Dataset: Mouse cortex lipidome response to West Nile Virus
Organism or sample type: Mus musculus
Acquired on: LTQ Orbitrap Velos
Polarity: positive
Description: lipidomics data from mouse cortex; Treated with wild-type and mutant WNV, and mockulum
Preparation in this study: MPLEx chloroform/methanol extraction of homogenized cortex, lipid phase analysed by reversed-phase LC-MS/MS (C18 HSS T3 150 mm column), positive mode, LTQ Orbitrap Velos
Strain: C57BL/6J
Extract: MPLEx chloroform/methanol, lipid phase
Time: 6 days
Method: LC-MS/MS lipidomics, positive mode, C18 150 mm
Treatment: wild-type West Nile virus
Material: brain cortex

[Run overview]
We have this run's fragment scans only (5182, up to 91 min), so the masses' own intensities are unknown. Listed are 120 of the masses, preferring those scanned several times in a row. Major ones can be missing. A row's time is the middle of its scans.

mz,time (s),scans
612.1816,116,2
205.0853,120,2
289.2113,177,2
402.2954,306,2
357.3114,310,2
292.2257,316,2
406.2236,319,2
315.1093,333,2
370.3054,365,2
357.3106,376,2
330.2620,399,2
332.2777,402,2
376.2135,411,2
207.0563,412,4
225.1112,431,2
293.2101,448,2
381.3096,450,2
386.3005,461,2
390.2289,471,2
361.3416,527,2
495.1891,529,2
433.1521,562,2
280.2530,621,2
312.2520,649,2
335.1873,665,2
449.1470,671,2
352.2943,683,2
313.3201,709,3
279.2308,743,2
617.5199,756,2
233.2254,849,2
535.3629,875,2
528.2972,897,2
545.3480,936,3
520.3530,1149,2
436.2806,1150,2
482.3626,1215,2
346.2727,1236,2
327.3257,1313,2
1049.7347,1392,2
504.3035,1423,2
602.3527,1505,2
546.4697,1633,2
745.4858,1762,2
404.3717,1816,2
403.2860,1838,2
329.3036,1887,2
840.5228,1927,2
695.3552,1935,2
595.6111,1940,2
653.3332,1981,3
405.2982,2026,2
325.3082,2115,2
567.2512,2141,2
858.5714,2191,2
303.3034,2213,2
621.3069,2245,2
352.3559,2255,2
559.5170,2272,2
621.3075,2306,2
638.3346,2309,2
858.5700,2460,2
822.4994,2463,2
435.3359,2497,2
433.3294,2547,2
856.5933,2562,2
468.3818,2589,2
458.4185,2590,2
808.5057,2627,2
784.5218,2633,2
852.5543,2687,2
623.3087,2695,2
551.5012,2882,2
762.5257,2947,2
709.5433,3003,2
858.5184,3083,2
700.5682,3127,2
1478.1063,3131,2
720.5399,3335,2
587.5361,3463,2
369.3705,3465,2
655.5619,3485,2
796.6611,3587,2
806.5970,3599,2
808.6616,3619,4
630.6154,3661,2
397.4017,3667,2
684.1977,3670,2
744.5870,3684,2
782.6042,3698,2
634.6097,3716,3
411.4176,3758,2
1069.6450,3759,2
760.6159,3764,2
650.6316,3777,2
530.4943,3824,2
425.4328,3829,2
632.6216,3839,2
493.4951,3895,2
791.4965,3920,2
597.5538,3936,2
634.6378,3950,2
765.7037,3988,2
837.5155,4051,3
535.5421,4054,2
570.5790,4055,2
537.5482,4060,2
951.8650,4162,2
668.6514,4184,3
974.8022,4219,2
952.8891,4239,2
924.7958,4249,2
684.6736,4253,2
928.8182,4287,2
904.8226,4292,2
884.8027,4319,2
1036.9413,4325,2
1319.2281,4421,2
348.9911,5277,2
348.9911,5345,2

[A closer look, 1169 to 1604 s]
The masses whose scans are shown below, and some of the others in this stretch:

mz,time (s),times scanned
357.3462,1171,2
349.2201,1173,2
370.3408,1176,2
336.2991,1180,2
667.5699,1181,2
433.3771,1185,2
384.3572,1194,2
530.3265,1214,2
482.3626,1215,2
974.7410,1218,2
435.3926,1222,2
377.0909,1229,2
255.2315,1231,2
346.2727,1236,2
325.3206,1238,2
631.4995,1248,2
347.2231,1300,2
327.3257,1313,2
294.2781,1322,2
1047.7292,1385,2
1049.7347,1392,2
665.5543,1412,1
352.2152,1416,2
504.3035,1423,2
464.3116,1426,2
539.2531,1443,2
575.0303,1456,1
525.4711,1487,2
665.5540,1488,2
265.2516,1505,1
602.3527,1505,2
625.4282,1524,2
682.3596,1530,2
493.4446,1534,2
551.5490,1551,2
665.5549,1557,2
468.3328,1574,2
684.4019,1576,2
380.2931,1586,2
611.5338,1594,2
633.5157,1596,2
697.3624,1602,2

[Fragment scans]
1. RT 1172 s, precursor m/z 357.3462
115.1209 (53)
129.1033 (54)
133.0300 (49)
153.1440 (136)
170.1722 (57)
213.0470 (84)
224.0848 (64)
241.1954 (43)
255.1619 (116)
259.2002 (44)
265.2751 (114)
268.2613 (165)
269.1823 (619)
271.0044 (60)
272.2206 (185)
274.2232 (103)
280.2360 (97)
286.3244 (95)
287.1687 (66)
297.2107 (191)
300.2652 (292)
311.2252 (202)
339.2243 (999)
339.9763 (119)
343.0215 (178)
Tentative composition C21H45N2O2+. This scan alone may not settle the call.

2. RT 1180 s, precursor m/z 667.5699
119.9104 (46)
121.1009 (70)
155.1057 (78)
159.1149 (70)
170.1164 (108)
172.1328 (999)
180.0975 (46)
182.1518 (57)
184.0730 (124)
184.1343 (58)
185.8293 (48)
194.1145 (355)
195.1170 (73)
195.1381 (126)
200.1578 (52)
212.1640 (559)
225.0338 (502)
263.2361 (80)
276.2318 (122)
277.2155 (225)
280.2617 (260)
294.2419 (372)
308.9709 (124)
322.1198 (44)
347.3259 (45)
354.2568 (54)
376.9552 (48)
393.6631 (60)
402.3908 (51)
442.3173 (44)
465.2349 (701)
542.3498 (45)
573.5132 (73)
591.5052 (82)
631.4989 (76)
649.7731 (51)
By mass alone: 172.1328 C9H18NO2+, 121.1009 C9H13+.

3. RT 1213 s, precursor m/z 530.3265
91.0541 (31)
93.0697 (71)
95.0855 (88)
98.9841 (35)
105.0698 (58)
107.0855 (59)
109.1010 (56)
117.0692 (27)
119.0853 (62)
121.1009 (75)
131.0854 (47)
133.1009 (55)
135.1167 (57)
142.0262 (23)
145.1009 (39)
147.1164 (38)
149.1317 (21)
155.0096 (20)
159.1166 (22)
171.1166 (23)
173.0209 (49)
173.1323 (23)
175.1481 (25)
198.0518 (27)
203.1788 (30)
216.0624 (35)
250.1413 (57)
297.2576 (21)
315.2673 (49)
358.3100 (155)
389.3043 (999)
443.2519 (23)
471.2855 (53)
By mass alone: 135.1167 C10H15+, 133.1009 C10H13+, 121.1009 C9H13+, 119.0853 C9H11+, 109.1010 C8H13+, 107.0855 C8H11+, 105.0698 C8H9+, 95.0855 C7H11+, 93.0697 C7H9+.

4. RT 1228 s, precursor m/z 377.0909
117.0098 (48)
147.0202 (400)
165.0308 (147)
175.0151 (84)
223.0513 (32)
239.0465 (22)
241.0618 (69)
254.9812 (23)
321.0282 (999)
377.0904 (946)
Reads as metal adduct ion.

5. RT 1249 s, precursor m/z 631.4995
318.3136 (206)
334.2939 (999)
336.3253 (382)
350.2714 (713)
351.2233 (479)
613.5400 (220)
Tentative composition C36H68N2NaO5+. This scan alone may not settle the call.
Peaks:
- 351.2233 C17H32N2NaO4+
- 336.3253 C22H42NO+
- 334.2939 C18H40NO4+

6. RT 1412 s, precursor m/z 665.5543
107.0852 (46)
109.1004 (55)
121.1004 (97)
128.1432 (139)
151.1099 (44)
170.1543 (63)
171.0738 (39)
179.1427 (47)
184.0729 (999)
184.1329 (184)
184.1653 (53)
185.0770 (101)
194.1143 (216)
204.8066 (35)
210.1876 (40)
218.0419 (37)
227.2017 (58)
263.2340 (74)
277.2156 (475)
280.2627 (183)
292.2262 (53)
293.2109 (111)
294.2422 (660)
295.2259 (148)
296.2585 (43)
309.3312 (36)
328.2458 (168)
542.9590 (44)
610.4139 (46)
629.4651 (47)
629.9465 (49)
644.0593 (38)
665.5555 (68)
By mass alone: 170.1543 C10H20NO+, 128.1432 C8H18N+, 121.1004 C9H13+, 109.1004 C8H13+.

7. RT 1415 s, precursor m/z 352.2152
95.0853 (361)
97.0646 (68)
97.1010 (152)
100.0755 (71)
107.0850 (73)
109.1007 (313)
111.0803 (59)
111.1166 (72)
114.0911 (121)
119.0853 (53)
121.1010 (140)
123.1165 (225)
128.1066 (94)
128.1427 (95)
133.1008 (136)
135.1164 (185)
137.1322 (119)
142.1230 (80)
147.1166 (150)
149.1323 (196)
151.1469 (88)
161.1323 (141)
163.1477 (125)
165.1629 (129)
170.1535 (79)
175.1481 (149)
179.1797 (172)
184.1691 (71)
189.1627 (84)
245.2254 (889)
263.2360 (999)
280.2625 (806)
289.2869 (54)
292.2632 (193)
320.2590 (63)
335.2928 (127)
By mass alone: 170.1535 C10H20NO+, 165.1629 C12H21+, 163.1477 C12H19+, 161.1323 C12H17+, 149.1323 C11H17+, 147.1166 C11H15+, 142.1230 C8H16NO+, 137.1322 C10H17+, 135.1164 C10H15+, 133.1008 C10H13+, 128.1427 C8H18N+, 128.1066 C7H14NO+, 123.1165 C9H15+, 121.1010 C9H13+, 119.0853 C9H11+, 114.0911 C6H12NO+, 111.1166 C8H15+, 111.0803 C7H11O+, 109.1007 C8H13+, 107.0850 C8H11+, 100.0755 C5H10NO+, 97.1010 C7H13+, 97.0646 C6H9O+, 95.0853 C7H11+.

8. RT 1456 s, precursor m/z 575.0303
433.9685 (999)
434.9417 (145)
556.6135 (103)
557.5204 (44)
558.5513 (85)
Reads as inorganic or metal-containing ion.

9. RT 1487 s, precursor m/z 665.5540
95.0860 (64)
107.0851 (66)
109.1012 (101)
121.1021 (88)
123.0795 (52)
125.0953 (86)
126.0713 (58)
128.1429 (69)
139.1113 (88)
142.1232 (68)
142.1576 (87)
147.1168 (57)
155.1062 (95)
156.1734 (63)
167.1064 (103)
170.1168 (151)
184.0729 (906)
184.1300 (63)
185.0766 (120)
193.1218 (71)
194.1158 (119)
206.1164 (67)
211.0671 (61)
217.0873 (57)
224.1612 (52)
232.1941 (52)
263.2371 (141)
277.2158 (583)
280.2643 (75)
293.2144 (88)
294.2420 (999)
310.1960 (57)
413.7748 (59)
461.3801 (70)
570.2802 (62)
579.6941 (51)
By mass alone: 155.1062 C9H15O2+, 147.1168 C11H15+, 139.1113 C9H15O+, 128.1429 C8H18N+, 109.1012 C8H13+, 107.0851 C8H11+, 95.0860 C7H11+.

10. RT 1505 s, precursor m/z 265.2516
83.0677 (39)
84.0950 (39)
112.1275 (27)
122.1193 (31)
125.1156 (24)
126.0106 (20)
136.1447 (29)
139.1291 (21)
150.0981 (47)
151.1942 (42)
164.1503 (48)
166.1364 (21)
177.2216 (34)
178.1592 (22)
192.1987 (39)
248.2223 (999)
The ion is C18H33O+. This scan alone may not settle the call.

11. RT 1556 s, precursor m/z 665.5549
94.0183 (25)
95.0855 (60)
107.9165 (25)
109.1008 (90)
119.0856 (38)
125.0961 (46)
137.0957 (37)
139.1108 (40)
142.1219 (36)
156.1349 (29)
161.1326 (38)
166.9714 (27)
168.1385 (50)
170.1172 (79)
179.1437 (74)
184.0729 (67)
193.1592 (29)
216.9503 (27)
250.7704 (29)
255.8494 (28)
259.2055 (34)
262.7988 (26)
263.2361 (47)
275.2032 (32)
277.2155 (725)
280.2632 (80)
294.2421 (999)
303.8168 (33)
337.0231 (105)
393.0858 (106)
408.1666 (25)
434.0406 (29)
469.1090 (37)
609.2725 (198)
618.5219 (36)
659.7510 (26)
By mass alone: 170.1172 C9H16NO2+, 168.1385 C10H18NO+, 109.1008 C8H13+, 95.0855 C7H11+.

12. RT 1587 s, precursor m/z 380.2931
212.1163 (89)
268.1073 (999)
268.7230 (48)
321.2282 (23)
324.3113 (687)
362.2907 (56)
The ion is C26H38NO+. This scan alone may not settle the call.

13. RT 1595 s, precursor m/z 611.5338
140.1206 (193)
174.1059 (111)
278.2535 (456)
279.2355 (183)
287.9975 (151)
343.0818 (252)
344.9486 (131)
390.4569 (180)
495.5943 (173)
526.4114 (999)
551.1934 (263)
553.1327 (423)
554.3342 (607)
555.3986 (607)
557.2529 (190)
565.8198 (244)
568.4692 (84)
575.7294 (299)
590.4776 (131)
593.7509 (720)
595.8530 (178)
Reads as siloxane background ion. This scan alone may not settle the call.

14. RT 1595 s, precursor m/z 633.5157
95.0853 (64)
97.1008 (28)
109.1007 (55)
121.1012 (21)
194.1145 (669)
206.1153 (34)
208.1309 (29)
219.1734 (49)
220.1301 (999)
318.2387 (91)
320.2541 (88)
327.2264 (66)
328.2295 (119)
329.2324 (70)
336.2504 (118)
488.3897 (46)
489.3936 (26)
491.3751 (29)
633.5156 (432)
By mass alone: 109.1007 C8H13+, 95.0853 C7H11+.

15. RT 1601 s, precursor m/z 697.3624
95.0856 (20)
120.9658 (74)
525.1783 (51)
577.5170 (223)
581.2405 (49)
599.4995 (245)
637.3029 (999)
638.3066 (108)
Formula candidates: C32H57O16+, score 0.21.

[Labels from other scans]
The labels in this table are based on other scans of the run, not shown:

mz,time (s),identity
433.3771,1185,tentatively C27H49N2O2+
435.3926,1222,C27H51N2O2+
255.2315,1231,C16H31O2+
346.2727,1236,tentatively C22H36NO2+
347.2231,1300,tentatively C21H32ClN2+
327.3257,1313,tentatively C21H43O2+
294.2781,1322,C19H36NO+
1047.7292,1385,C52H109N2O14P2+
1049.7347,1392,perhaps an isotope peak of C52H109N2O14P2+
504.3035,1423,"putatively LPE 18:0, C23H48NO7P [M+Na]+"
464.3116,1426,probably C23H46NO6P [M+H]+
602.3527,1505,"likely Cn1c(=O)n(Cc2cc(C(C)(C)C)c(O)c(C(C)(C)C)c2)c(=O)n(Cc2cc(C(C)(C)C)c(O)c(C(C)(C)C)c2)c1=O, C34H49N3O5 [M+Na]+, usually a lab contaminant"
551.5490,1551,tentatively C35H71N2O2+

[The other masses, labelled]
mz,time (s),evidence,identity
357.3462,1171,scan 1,tentatively C21H45N2O2+
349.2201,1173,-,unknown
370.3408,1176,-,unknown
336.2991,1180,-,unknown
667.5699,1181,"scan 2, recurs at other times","unknown (perhaps background, or a peak's tail)"
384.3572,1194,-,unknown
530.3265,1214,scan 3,unknown
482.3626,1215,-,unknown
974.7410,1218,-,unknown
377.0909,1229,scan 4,probably a metal adduct ion
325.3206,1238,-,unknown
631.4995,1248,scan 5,tentatively C36H68N2NaO5+
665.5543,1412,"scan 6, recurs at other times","unknown (perhaps background, or a peak's tail)"
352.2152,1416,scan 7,unknown
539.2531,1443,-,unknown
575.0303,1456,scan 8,probably an inorganic or metal-containing ion
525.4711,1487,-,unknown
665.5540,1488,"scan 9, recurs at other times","unknown (perhaps background, or a peak's tail)"
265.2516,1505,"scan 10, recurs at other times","probably C18H33O+ (perhaps background, or a peak's tail)"
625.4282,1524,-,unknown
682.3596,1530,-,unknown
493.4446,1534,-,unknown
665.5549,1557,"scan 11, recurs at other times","unknown (perhaps background, or a peak's tail)"
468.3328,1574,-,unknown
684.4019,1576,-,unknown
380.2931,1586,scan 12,probably C26H38NO+
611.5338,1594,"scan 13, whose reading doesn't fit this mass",unknown
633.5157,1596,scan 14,unknown
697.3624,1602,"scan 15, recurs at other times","unknown (perhaps background, or a peak's tail)"